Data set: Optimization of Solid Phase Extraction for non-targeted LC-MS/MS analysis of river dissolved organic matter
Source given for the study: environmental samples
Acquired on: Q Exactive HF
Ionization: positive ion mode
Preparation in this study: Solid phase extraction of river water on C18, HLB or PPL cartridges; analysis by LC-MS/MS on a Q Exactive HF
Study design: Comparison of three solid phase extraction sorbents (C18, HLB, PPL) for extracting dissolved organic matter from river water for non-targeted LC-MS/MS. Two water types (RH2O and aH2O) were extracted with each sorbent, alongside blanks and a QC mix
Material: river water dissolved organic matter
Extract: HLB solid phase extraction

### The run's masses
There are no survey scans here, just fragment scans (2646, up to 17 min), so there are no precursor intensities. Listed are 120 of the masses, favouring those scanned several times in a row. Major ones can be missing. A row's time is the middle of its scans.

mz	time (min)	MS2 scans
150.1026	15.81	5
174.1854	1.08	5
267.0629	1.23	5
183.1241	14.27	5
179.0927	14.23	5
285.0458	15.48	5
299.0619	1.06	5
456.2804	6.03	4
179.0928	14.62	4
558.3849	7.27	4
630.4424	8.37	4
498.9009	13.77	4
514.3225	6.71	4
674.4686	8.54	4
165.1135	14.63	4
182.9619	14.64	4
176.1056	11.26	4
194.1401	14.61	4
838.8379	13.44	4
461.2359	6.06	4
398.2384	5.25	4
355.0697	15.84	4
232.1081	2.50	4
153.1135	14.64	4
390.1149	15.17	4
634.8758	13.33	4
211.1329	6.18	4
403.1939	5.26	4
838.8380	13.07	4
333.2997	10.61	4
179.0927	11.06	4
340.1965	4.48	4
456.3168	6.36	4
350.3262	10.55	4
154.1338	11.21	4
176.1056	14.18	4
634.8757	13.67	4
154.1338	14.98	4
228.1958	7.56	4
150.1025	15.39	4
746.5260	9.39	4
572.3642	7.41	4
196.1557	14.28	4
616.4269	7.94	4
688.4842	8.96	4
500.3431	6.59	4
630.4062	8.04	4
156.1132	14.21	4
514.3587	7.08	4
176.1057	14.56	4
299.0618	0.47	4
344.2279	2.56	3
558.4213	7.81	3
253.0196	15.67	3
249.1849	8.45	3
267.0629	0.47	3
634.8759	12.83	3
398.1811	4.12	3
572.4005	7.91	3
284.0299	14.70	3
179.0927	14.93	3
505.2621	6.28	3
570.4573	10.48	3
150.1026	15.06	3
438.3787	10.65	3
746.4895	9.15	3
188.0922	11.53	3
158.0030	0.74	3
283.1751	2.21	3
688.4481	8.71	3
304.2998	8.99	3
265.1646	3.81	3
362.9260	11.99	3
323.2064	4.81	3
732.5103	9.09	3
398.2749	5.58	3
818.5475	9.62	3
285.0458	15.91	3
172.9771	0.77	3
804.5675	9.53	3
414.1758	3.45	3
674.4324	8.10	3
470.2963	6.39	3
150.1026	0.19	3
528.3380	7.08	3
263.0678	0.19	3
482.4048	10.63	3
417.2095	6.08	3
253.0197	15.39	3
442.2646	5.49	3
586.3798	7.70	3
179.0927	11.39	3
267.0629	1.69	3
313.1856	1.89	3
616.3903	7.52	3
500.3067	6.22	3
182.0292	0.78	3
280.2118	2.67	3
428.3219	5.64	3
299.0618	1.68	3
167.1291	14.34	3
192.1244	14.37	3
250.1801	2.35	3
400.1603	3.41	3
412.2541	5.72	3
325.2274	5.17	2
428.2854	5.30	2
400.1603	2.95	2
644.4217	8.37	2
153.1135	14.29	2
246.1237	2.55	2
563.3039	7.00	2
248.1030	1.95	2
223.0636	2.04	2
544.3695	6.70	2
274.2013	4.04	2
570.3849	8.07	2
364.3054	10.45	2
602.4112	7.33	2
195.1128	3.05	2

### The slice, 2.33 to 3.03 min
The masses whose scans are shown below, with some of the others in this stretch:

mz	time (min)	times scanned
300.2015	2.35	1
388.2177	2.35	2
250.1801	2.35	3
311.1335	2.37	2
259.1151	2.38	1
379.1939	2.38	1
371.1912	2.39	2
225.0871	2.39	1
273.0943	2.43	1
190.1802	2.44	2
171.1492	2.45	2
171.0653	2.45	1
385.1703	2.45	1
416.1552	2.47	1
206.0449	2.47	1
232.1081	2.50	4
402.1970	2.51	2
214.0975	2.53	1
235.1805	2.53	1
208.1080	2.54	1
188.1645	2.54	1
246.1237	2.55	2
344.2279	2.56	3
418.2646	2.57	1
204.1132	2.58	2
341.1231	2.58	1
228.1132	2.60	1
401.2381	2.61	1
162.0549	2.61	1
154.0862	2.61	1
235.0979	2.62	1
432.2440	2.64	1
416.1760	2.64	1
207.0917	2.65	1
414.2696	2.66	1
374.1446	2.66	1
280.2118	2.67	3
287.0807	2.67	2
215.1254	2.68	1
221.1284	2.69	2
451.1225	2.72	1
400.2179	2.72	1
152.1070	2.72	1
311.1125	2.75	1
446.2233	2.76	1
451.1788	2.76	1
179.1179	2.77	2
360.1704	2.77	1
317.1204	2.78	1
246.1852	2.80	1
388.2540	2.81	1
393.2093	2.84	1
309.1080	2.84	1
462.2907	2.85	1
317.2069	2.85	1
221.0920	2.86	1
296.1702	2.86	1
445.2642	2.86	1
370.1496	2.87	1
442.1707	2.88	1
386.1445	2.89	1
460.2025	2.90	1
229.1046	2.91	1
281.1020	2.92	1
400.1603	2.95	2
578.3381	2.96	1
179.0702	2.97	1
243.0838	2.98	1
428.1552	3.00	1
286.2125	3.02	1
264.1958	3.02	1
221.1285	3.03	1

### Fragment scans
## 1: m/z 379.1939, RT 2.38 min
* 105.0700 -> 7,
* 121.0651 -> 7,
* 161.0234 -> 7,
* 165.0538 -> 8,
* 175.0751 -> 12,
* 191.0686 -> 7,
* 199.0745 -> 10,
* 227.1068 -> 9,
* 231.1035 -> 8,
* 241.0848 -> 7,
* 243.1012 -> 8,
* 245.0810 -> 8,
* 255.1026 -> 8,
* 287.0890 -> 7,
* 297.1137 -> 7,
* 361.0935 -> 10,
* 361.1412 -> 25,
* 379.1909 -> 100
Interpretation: Low-mass fragments fit 121.0651 C8H9O+, 105.0700 C8H9+. No formula scored well. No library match.

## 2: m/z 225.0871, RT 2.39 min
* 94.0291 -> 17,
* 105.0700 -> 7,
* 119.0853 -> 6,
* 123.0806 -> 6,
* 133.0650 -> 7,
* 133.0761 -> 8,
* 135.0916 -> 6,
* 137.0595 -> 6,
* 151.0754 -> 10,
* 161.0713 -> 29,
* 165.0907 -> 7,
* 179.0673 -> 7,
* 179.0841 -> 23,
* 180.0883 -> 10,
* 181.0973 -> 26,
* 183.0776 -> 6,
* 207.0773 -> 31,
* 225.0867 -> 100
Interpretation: Likely formula C10H12N2O4 ([M+H]+, ion C10H13N2O4+).
Fragment ions: 94.0291 C5H4NO+ | 105.0700 C8H9+ | 119.0853 C9H11+ | 123.0806 C8H11O+ | 133.0650 C9H9O+ loss of CH4N2O3 | 133.0761 C8H9N2+ loss of C2H4O4 | 135.0916 C8H11N2+ loss of C2H2O4 | 137.0595 C8H9O2+ loss of C2H4N2O2 | 151.0754 C9H11O2+ loss of CH2N2O2 | 161.0713 C9H9N2O+ loss of CH2O2 + H2O | 181.0973 C9H13N2O2+ loss of CO2 | 183.0776 C8H11N2O3+ loss of C2H2O | 207.0773 C10H11N2O3+ loss of H2O | 225.0867 C10H13N2O4+ precursor

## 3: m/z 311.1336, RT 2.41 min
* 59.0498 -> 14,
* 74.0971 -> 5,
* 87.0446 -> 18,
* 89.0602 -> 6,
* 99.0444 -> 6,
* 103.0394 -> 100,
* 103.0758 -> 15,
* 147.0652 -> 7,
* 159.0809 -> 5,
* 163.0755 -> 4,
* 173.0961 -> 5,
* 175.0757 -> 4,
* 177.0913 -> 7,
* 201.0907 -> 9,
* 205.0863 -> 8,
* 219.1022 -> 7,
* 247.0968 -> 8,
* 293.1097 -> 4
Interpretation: Likely formula C12H22O9 ([M+H]+, ion C12H23O9+).
Fragment ions: 59.0498 C3H7O+ | 87.0446 C4H7O2+ | 89.0602 C4H9O2+ | 99.0444 C5H7O2+ | 103.0394 C4H7O3+ | 103.0758 C5H11O2+ | 147.0652 C6H11O4+ | 159.0809 C11H11O+ | 163.0755 C10H11O2+ | 175.0757 C11H11O2+ | 177.0913 C11H13O2+

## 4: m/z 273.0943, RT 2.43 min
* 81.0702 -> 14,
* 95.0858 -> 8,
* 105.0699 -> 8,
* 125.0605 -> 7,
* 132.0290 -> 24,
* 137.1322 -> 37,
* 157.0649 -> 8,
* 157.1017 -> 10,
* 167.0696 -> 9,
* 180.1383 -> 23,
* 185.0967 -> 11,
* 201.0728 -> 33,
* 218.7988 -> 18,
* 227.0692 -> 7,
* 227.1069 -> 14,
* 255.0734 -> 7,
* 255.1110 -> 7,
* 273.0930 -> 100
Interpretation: Low-mass fragments fit 157.1017 C12H13+, 105.0699 C8H9+, 95.0858 C7H11+, 81.0702 C6H9+. No formula scored well. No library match.

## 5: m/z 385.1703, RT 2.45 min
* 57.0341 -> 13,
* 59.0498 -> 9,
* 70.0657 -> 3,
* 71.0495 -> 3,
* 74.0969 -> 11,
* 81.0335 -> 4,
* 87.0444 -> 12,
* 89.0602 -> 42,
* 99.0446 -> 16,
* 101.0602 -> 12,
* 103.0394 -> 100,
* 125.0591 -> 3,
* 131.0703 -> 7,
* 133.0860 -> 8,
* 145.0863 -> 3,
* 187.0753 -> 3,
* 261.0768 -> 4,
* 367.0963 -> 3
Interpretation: Best ion formula, uncertain: C15H29O11+. This ion alone may not settle the call.
Fragment ions: 57.0341 C3H5O+ | 59.0498 C3H7O+ | 87.0444 C4H7O2+ | 89.0602 C4H9O2+ | 99.0446 C5H7O2+ | 101.0602 C5H9O2+ | 103.0394 C4H7O3+ | 131.0703 C6H11O3+ | 133.0860 C6H13O3+

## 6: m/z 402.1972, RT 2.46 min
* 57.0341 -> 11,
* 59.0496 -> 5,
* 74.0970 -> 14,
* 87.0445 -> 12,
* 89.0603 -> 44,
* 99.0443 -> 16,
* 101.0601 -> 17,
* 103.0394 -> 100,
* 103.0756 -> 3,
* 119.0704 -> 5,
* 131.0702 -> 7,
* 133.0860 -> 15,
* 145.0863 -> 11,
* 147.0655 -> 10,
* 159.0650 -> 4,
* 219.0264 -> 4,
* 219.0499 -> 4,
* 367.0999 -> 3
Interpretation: Likely formula C15H28O11 ([M+NH4]+, ion C15H32NO11+).
Fragment ions: 57.0341 C3H5O+ | 59.0496 C3H7O+ | 87.0445 C4H7O2+ | 89.0603 C4H9O2+ | 99.0443 C5H7O2+ | 101.0601 C5H9O2+ | 103.0394 C4H7O3+ | 119.0704 C5H11O3+ | 131.0702 C6H11O3+ | 133.0860 C6H13O3+ | 145.0863 C7H13O3+ | 147.0655 C6H11O4+

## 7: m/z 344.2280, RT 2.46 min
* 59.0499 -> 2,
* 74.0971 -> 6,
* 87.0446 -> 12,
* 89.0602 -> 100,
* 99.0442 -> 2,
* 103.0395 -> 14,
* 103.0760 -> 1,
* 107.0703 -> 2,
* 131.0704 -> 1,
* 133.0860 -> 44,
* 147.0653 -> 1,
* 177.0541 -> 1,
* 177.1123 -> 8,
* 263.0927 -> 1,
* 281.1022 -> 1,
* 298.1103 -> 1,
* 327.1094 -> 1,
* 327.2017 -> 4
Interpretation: heptaethylene glycol, OCCOCCOCCOCCOCCOCCOCCO; C14H30O8, [M+NH4]+. No standard was run.
Fragment ions: 87.0446 C4H7O2+ | 89.0602 C4H9O2+ (piece *CCOCCO) | 103.0395 C4H7O3+ | 133.0860 C6H13O3+ (piece *CCOCCOCCO) | 177.1123 C8H17O4+ (piece *CCOCCOCCOCCO)
Structure candidates for C14H30O8 [M+NH4]+, most likely first: 0.93 heptaethylene glycol, OCCOCCOCCOCCOCCOCCOCCO | 0.07 something else

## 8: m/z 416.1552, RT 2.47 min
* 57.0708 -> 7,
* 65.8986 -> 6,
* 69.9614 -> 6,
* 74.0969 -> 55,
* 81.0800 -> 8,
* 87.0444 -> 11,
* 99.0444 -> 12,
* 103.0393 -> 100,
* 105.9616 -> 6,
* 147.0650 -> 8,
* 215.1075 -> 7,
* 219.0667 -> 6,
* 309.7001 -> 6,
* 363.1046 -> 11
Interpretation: Best ion formula, uncertain: C18H26NO10+.
Fragment ions: 57.0708 C4H9+ | 87.0444 C4H7O2+ | 99.0444 C5H7O2+ | 103.0393 C4H7O3+ | 147.0650 C6H11O4+ | 215.1075 C14H15O2+

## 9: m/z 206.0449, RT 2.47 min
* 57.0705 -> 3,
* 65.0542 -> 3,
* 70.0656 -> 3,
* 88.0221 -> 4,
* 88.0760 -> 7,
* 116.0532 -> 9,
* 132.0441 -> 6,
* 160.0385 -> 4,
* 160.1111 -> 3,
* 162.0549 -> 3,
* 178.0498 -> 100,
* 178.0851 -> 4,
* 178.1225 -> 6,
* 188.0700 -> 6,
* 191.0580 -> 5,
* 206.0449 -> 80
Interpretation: Best ion formula, uncertain: C10H8NO4+. This spectrum alone may not be enough to confirm it.
Fragment ions: 132.0441 C8H6NO+ loss of C2H2O3 | 178.0498 C9H8NO3+ loss of CO | 206.0449 C10H8NO4+ precursor
Structure candidates for C10H7NO4 [M+H]+, most likely first: 0.37 xanthurenic acid, O=C(O)c1cc(O)c2cccc(O)c2n1 | 0.05 5-hydroxy-1-oxo-2H-isoquinoline-3-carboxylic acid, O=C(O)c1cc2c(O)cccc2c(=O)[nH]1 | 0.04 (8-hydroxy-4-oxo-1H-quinolin-2-yl) formate, O=COc1cc(=O)c2cccc(O)c2[nH]1 | 0.03 6-hydroxykynurenic acid, O=C(O)c1cc(=O)c2cc(O)ccc2[nH]1 | 0.51 something else

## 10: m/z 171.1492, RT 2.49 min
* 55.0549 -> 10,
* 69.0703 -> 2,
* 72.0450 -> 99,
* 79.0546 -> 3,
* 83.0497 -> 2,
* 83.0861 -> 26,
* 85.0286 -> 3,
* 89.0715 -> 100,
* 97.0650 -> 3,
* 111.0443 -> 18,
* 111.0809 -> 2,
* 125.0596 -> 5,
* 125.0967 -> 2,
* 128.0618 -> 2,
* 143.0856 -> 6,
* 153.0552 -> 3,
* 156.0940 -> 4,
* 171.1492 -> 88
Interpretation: Likely formula C9H18N2O ([M+H]+, ion C9H19N2O+).
Fragment ions: 55.0549 C4H7+ | 72.0450 C3H6NO+ loss of C6H13N | 83.0861 C6H11+ loss of C3H8N2O | 89.0715 C3H9N2O+ loss of C6H10 | 171.1492 C9H19N2O+ precursor
Structure candidates for C9H18N2O [M+H]+, most likely first: 0.41 3-Cyclohexyl-1,1-dimethylurea, CN(C)C(=O)NC1CCCCC1 | 0.59 something else

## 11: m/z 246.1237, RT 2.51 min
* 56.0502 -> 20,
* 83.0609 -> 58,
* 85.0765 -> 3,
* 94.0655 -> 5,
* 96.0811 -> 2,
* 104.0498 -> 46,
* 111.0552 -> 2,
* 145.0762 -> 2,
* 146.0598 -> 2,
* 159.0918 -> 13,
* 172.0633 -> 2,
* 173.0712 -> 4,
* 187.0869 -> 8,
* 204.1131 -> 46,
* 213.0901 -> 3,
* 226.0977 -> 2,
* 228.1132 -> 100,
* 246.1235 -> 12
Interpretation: [M+H]+ of 4-Acetamidoantipyrine (C13H15N3O2); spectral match. CC(=O)Nc1c(C)n(C)n(-c2ccccc2)c1=O. Compound class: Organoheterocyclic compounds > Azoles.
Fragment ions: 56.0502 C3H6N+ | 83.0609 C4H7N2+ | 85.0765 C4H9N2+ | 94.0655 C6H8N+ | 96.0811 C6H10N+ | 104.0498 C7H6N+ | 111.0552 C5H7N2O+ | 145.0762 C9H9N2+ | 146.0598 C9H8NO+ | 159.0918 C10H11N2+ loss of C3H5NO2 | 173.0712 C10H9N2O+ loss of C3H7NO | 187.0869 C11H11N2O+ (piece *c1c(C)n(C)n(-c2ccccc2)c1=O) | 204.1131 C11H14N3O+ loss of C2H2O | 228.1132 C13H14N3O+ loss of H2O | 246.1235 C13H16N3O2+ precursor

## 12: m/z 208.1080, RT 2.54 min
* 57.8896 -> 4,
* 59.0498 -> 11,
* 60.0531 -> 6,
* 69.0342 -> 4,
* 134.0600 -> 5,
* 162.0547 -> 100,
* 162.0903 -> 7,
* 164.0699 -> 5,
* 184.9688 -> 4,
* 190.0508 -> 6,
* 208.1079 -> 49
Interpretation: Likely formula C10H13N3O2 ([M+H]+, ion C10H14N3O2+).
Fragment ions: 59.0498 C3H7O+ | 69.0342 C4H5O+ | 134.0600 C8H8NO+ loss of C2H6N2O | 162.0547 C9H8NO2+ loss of CH6N2 | 164.0699 C9H10NO2+ loss of CH4N2 | 208.1079 C10H14N3O2+ precursor

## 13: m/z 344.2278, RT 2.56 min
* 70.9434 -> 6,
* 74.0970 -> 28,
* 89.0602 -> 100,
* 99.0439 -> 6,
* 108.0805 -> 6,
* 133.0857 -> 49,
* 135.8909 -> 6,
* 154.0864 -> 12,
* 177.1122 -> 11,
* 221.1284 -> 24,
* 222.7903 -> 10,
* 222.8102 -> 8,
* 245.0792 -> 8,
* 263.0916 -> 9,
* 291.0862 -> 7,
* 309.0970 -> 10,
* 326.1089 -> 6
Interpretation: Ion formula C14H34NO8+; adduct and structure open. Likely class: Organooxygen compounds.
Fragment ions: 89.0602 C4H9O2+ | 99.0439 C5H7O2+ | 133.0857 C6H13O3+ | 154.0864 C8H12NO2+ | 177.1122 C8H17O4+

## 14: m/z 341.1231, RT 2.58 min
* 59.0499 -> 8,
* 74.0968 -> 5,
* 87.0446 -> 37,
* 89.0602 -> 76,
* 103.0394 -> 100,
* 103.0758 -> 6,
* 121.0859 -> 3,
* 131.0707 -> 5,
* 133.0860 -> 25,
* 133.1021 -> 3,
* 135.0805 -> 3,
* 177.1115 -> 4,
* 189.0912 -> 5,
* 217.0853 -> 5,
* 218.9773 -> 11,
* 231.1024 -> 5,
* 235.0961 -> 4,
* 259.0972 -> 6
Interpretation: Best ion formula, uncertain: C16H21O8+.
Fragment ions: 59.0499 C3H7O+ | 87.0446 C4H7O2+ | 89.0602 C4H9O2+ | 103.0394 C4H7O3+ | 103.0758 C5H11O2+ | 131.0707 C6H11O3+ | 133.0860 C6H13O3+ | 189.0912 C12H13O2+ | 217.0853 C13H13O3+ | 231.1024 C14H15O3+ | 259.0972 C15H15O4+

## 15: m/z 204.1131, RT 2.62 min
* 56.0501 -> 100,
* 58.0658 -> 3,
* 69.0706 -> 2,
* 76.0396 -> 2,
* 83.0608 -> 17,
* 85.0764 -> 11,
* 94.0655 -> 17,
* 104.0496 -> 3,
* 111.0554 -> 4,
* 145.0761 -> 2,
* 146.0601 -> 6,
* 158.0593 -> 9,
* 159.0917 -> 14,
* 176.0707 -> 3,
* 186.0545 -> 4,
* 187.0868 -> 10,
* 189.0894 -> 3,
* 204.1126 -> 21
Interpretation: Level 2: 4-Aminoantipyrine | C11H13N3O | [M+H]+ | c1cccc(-n2c(=O)c(N)c(C)n2C)c1 Stereochemistry is not determined. Class: Organoheterocyclic compounds > Azoles.
Fragment ions: 56.0501 C3H6N+ | 58.0658 C3H8N+ | 83.0608 C4H7N2+ | 85.0764 C4H9N2+ | 94.0655 C6H8N+ | 104.0496 C7H6N+ | 111.0554 C5H7N2O+ loss of C6H7N | 145.0761 C9H9N2+ loss of C2H5NO | 146.0601 C9H8NO+ loss of C2H6N2 | 158.0593 C10H8NO+ loss of CH6N2 | 159.0917 C10H11N2+ loss of CH3NO | 187.0868 C11H11N2O+ loss of NH3 | 204.1126 C11H14N3O+ precursor

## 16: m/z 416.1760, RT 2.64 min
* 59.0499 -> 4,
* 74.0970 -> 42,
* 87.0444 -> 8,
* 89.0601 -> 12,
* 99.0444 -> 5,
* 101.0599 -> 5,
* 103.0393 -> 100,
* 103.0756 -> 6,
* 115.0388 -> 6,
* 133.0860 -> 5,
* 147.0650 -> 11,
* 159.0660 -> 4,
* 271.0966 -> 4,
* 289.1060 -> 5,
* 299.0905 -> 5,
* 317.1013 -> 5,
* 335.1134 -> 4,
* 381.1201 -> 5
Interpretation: Low-mass fragments fit 133.0860 C6H13O3+, 115.0388 C5H7O3+, 103.0756 C5H11O2+, 103.0393 C4H7O3+, 89.0601 C4H9O2+, 87.0444 C4H7O2+. No formula scored well. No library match.

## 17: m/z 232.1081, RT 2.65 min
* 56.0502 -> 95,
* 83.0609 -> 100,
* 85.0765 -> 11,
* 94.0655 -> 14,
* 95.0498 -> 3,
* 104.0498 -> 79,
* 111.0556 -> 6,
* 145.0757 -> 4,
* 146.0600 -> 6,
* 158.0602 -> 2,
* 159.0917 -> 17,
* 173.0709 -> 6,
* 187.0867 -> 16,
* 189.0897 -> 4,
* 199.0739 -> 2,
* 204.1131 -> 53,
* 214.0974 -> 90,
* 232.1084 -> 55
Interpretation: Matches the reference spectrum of 4-Formylaminoantipyrine. Formula C12H13N3O2, ion [M+H]+, structure Cc1c(NC=O)c(=O)n(-c2ccccc2)n1C.
Fragment ions: 56.0502 C3H6N+ | 83.0609 C4H7N2+ | 85.0765 C4H9N2+ | 94.0655 C6H8N+ | 104.0498 C7H6N+ | 111.0556 C5H7N2O+ | 145.0757 C9H9N2+ loss of C3H5NO2 | 146.0600 C9H8NO+ loss of C3H6N2O | 158.0602 C10H8NO+ loss of C2H6N2O | 159.0917 C10H11N2+ loss of C2H3NO2 | 173.0709 C10H9N2O+ loss of C2H5NO | 187.0867 C11H11N2O+ loss of CH3NO | 204.1131 C11H14N3O+ loss of CO | 214.0974 C12H12N3O+ loss of H2O | 232.1084 C12H14N3O2+ precursor

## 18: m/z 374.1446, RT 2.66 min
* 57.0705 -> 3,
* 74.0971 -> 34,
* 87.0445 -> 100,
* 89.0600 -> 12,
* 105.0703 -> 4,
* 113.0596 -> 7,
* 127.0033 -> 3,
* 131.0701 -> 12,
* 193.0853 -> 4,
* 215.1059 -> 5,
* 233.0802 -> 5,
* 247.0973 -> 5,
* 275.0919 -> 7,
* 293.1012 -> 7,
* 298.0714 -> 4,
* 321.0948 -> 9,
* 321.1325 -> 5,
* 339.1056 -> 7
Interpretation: Low-mass fragments fit 131.0701 C6H11O3+, 113.0596 C6H9O2+, 89.0600 C4H9O2+, 87.0445 C4H7O2+. No formula scored well. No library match.

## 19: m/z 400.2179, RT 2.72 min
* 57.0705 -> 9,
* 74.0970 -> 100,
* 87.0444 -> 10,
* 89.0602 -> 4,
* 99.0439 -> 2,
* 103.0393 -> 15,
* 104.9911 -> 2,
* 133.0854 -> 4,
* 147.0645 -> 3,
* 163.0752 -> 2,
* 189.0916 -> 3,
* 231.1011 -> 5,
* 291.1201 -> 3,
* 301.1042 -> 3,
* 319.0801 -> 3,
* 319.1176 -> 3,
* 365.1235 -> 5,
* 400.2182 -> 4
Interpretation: Best ion formula, uncertain: C16H34NO10+. This spectrum alone may not be enough to confirm it.
Fragment ions: 57.0705 C4H9+ | 87.0444 C4H7O2+ | 89.0602 C4H9O2+ | 103.0393 C4H7O3+ | 400.2182 C16H34NO10+ precursor

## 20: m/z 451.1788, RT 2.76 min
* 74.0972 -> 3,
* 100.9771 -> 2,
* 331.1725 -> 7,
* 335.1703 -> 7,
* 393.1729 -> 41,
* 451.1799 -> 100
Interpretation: Candidate ion formulas, none certain: C17H32NaO12+, score 0.64. If right, neutral C17H32O12, [M+Na]+. Assuming C17H32NaO12+: fragments: 393.1729 C15H30NaO10+, 335.1703 C15H27O8+, 331.1725 C14H28NaO7+. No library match.

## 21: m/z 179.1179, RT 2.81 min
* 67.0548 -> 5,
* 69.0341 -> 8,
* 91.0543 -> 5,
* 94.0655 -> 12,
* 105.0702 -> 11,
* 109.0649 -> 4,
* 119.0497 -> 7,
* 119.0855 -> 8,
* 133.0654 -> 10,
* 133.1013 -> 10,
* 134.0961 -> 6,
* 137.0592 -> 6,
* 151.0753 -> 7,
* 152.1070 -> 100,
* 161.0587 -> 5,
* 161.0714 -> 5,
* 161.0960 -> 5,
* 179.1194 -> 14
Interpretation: Ion formula C10H15N2O+; adduct and structure open.
Fragment ions: 67.0548 C5H7+ | 69.0341 C4H5O+ | 91.0543 C7H7+ loss of C3H8N2O | 94.0655 C6H8N+ loss of C4H7NO | 105.0702 C8H9+ loss of C2H6N2O | 109.0649 C7H9O+ loss of C3H6N2 | 119.0497 C8H7O+ loss of C2H8N2 | 119.0855 C9H11+ loss of CH4N2O | 133.0654 C9H9O+ loss of CH6N2 | 134.0961 C9H12N+ loss of CH3NO | 152.1070 C9H14NO+ loss of HCN | 179.1194 C10H15N2O+ precursor

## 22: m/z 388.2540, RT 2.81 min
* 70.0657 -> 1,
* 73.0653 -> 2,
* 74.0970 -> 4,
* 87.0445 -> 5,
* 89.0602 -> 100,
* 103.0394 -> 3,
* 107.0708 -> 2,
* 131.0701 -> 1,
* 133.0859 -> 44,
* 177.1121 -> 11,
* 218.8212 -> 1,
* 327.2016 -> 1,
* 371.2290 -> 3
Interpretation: Octaethylene glycol, OCCOCCOCCOCCOCCOCCOCCOCCO; C16H34O9, [M+NH4]+. No standard was run. Likely class: Organooxygen compounds.
Fragment ions: 87.0445 C4H7O2+ | 89.0602 C4H9O2+ (piece *CCOCCO) | 133.0859 C6H13O3+ (piece *CCOCCOCCO) | 177.1121 C8H17O4+ (piece *CCOCCOCCOCCO)
Structure candidates for C16H34O9 [M+NH4]+, most likely first: 0.91 Octaethylene glycol, OCCOCCOCCOCCOCCOCCOCCOCCO | 0.09 something else

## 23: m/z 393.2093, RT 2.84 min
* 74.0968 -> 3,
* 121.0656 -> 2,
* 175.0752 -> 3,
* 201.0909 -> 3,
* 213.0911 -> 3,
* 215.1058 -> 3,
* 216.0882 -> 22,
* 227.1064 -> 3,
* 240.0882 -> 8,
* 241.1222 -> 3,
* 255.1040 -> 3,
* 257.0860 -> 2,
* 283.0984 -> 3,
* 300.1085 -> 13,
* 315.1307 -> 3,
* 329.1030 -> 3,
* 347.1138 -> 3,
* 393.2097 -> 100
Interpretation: Comes out with scan 22, and the two masses fit one molecule, C16H34O9, as [M+NH4]+ there and [M+Na]+ here. That would make the ion C16H34NaO9+.

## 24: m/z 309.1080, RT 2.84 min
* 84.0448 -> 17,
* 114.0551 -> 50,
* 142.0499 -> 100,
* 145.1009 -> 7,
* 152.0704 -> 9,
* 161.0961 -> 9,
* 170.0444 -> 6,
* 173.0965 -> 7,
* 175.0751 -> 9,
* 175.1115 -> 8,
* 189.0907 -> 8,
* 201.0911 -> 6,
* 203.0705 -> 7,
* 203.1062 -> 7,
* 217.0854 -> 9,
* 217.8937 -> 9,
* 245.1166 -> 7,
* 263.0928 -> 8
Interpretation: Candidate ion formulas, none certain: C14H17N2O6+, score 0.63. If right, neutral C14H16N2O6, [M+H]+. Assuming C14H17N2O6+: assigned product ions: 217.0854 C13H13O3+, 203.1062 C13H15O2+, 203.0705 C12H11O3+, 201.0911 C13H13O2+, 189.0907 C12H13O2+, 175.1115 C12H15O+, 175.0751 C11H11O2+, 173.0965 C12H13O+, 170.0444 C7H8NO4+, 161.0961 C11H13O+, 152.0704 C8H10NO2+, 145.1009 C11H13+, 142.0499 C6H8NO3+, 114.0551 C5H8NO2+, 84.0448 C4H6NO+. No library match.

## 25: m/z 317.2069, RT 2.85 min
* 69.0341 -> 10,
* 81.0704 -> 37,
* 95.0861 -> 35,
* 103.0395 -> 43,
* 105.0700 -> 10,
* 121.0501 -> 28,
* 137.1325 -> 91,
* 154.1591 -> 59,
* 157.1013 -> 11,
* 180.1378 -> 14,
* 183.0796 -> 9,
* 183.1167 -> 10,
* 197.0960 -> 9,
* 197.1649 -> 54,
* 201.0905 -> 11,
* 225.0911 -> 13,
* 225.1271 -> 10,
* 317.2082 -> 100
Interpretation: Candidate ion formulas, none certain: C15H29N2O5+, score 0.60. If right, neutral C15H28N2O5, [M+H]+. Assuming C15H29N2O5+: assigned ions: 197.1649 C11H21N2O+, 183.1167 C14H15+, 180.1378 C11H18NO+, 157.1013 C12H13+, 154.1591 C10H20N+, 137.1325 C10H17+, 121.0501 C4H9O4+, 105.0700 C8H9+, 103.0395 C4H7O3+, 95.0861 C7H11+, 81.0704 C6H9+, 69.0341 C4H5O+. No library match.

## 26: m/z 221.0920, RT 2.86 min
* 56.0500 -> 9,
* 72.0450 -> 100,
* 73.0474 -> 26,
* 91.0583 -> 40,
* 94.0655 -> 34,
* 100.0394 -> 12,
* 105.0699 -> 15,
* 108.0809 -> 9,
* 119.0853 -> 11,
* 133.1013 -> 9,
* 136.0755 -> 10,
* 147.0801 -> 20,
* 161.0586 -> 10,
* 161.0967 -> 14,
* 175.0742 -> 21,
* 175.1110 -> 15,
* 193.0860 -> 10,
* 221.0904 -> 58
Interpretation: Low-mass fragments fit 147.0801 C10H11O+, 136.0755 C8H10NO+, 133.1013 C10H13+, 119.0853 C9H11+, 108.0809 C7H10N+, 105.0699 C8H9+, 100.0394 C4H6NO2+, 94.0655 C6H8N+, 56.0500 C3H6N+. No formula scored well. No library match.

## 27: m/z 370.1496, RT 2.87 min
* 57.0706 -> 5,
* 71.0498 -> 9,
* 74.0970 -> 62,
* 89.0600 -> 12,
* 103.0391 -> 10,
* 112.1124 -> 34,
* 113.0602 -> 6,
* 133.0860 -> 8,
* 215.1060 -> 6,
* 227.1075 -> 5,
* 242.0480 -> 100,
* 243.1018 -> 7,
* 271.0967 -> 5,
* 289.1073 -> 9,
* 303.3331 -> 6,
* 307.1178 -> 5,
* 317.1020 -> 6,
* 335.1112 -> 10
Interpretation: Best ion formula, uncertain: C17H24NO8+. This spectrum alone may not be enough to confirm it.
Fragment ions: 57.0706 C4H9+ | 71.0498 C4H7O+ | 74.0970 C4H12N+ | 89.0600 C4H9O2+ | 103.0391 C4H7O3+ | 112.1124 C7H14N+ | 113.0602 C6H9O2+ | 133.0860 C6H13O3+ | 215.1060 C14H15O2+ | 227.1075 C15H15O2+ | 243.1018 C15H15O3+ | 271.0967 C16H15O4+ | 289.1073 C16H17O5+ | 307.1178 C16H19O6+ loss of CH5NO2 | 317.1020 C17H17O6+ loss of 2 H2O + NH3

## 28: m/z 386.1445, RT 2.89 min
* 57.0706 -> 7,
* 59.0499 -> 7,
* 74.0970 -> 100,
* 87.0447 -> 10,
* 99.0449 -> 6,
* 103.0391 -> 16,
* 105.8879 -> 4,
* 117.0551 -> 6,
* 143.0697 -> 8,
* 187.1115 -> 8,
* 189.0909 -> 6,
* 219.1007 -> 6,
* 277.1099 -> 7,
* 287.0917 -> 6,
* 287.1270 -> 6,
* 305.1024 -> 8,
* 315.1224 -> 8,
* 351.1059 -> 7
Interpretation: Best ion formula, uncertain: C17H24NO9+. A better scan would help confirm this.
Fragment ions: 57.0706 C4H9+ | 59.0499 C3H7O+ | 87.0447 C4H7O2+ | 99.0449 C5H7O2+ | 103.0391 C4H7O3+ | 117.0551 C5H9O3+ | 143.0697 C7H11O3+ | 187.1115 C13H15O+ | 189.0909 C12H13O2+ | 287.0917 C16H15O5+ | 305.1024 C16H17O6+

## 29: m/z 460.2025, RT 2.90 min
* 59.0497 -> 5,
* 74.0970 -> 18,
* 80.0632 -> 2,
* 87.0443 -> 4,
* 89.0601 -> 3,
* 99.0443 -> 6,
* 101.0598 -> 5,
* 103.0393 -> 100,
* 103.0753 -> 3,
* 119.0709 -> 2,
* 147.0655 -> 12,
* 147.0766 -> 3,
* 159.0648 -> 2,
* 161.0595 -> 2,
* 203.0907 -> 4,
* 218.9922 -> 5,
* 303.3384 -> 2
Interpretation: Best ion formula, uncertain: C17H34NO13+.
Fragment ions: 59.0497 C3H7O+ | 87.0443 C4H7O2+ | 99.0443 C5H7O2+ | 101.0598 C5H9O2+ | 103.0393 C4H7O3+ | 147.0655 C6H11O4+ | 203.0907 C9H15O5+

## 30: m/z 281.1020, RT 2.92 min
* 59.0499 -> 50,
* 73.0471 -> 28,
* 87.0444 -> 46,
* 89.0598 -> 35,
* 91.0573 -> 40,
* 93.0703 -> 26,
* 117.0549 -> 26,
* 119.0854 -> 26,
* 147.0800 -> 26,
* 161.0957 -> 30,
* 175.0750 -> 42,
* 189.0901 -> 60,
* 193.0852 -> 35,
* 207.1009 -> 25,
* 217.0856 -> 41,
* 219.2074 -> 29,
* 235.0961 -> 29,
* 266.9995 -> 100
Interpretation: Likely formula C14H16O6 ([M+H]+, ion C14H17O6+).
Fragment ions: 59.0499 C3H7O+ | 87.0444 C4H7O2+ | 89.0598 C4H9O2+ | 93.0703 C7H9+ | 117.0549 C5H9O3+ | 119.0854 C9H11+ | 147.0800 C10H11O+ | 161.0957 C11H13O+ | 175.0750 C11H11O2+ | 193.0852 C11H13O3+ loss of C3H4O3 | 207.1009 C12H15O3+ loss of C2H2O3 | 217.0856 C13H13O3+ loss of CH2O2 + H2O | 235.0961 C13H15O4+ loss of CH2O2
Structure candidates for C14H16O6 [M+H]+, most likely first: 0.08 CC1C(O)C=C2C13CC(OC3=O)C1(O)C(=O)OCC21C | 0.05 CC12OC3(C)C4C(=O)OC1C1(C)OC4(C)C3C(=O)OC21 | 0.87 something else

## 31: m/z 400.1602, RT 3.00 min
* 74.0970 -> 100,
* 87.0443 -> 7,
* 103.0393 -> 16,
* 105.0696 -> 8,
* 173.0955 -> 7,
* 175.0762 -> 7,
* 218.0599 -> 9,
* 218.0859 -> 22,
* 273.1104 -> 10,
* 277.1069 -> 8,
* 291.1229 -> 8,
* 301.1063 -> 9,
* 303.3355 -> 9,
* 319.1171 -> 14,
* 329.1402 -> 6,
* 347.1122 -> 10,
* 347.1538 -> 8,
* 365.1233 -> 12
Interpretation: Best ion formula, uncertain: C18H26NO9+. A better scan would help confirm this.
Fragment ions: 74.0970 C4H12N+ | 87.0443 C4H7O2+ | 103.0393 C4H7O3+ | 105.0696 C8H9+ | 173.0955 C12H13O+ | 175.0762 C11H11O2+ | 218.0599 C15H8NO+ | 277.1069 C15H17O5+ | 291.1229 C16H19O5+ | 319.1171 C17H19O6+ | 347.1122 C18H19O7+ loss of 2 H2O + NH3 | 365.1233 C18H21O8+ loss of H2O + NH3

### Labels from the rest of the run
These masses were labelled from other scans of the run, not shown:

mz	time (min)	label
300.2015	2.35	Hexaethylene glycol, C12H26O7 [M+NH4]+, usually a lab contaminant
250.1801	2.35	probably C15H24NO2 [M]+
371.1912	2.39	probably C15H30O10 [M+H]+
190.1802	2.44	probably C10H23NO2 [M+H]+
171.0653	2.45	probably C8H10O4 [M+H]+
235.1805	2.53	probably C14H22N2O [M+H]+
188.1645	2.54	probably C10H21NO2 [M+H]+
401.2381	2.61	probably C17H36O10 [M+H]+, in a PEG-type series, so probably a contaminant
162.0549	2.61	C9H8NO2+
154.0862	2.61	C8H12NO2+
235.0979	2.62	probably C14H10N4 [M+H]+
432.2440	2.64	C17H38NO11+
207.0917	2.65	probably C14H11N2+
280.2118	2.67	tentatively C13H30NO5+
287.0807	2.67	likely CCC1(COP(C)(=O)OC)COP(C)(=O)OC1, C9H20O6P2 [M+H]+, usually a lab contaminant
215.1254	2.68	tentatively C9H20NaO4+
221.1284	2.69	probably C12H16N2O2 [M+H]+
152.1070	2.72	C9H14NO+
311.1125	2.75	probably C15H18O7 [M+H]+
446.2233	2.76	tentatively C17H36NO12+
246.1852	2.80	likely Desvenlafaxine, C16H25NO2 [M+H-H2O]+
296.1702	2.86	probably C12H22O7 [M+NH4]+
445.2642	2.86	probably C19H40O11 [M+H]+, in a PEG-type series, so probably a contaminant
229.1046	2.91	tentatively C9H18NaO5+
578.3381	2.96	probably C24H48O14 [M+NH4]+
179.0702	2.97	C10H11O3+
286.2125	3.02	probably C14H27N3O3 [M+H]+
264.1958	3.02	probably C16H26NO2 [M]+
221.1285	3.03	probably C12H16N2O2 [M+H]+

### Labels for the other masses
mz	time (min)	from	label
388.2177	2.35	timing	probably [M+NH4]+ of the molecule that gives 371.1912 (C15H30O10)
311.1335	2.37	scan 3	probably C12H22O9 [M+H]+
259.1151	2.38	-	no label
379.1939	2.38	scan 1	no label
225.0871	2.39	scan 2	probably C10H12N2O4 [M+H]+
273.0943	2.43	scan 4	no label
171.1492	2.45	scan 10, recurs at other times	probably C9H18N2O [M+H]+ (perhaps background, or a peak's tail)
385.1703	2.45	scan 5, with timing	probably [M+H]+ of the molecule that gives 402.1970 (C15H28O11)
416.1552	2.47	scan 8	tentatively C18H26NO10+
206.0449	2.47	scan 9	tentatively C10H8NO4+
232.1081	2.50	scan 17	putatively 4-Formylaminoantipyrine, C12H13N3O2 [M+H]+
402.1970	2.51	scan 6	probably C15H28O11 [M+NH4]+
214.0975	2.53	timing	probably [M+H-H2O]+ of the molecule that gives 232.1081 (putatively 4-Formylaminoantipyrine)
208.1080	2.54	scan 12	probably C10H13N3O2 [M+H]+
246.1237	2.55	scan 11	putatively 4-Acetamidoantipyrine, C13H15N3O2 [M+H]+
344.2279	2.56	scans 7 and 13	heptaethylene glycol, C14H30O8 [M+NH4]+, usually a lab contaminant
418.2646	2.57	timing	probably [M+NH4]+ of the molecule that gives 401.2381 (C17H36O10), in a PEG-type series, so probably a contaminant
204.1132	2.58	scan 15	putatively 4-Aminoantipyrine, C11H13N3O [M+H]+
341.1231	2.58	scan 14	tentatively C16H21O8+
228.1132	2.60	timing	probably [M+H-H2O]+ of the molecule that gives 246.1237 (putatively 4-Acetamidoantipyrine)
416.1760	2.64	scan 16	no label
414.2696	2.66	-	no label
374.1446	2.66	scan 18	no label
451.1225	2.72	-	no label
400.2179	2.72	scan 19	tentatively C16H34NO10+
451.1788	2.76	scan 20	no label
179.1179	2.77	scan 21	C10H15N2O+
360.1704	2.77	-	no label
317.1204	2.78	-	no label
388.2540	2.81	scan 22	Octaethylene glycol, C16H34O9 [M+NH4]+, usually a lab contaminant
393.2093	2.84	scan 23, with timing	probably [M+Na]+ of the molecule that gives 388.2540 (Octaethylene glycol), usually a lab contaminant
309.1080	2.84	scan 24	no label
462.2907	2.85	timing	probably [M+NH4]+ of the molecule that gives 445.2642 (C19H40O11), in a PEG-type series, so probably a contaminant
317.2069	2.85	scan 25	no label
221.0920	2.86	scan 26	no label
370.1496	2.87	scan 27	tentatively C17H24NO8+
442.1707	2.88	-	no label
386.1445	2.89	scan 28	tentatively C17H24NO9+
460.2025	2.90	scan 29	tentatively C17H34NO13+
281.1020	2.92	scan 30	probably C14H16O6 [M+H]+
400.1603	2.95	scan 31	tentatively C18H26NO9+
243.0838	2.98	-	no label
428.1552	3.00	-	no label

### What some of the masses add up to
- At 2.39 min, 2 masses probably come from one molecule, C15H30O10: 371.1912 [M+H]+ and 388.2177 [M+NH4]+.
- At 2.50 min, 2 masses probably come from one molecule, putatively 4-Formylaminoantipyrine (C12H13N3O2): 232.1081 [M+H]+ and 214.0975 [M+H-H2O]+.
- At 2.51 min, 2 masses probably come from one molecule, C15H28O11: 402.1970 [M+NH4]+ and 385.1703 [M+H]+.
- At 2.55 min, 2 masses probably come from one molecule, putatively 4-Acetamidoantipyrine (C13H15N3O2): 246.1237 [M+H]+ and 228.1132 [M+H-H2O]+.
- At 2.61 min, 2 masses probably come from one molecule, C17H36O10, in a PEG-type series, so probably a contaminant: 401.2381 [M+H]+ and 418.2646 [M+NH4]+.
- At 2.81 min, 2 masses probably come from one molecule, Octaethylene glycol (C16H34O9), usually a lab contaminant: 388.2540 [M+NH4]+ and 393.2093 [M+Na]+.
- At 2.86 min, 2 masses probably come from one molecule, C19H40O11, in a PEG-type series, so probably a contaminant: 445.2642 [M+H]+ and 462.2907 [M+NH4]+.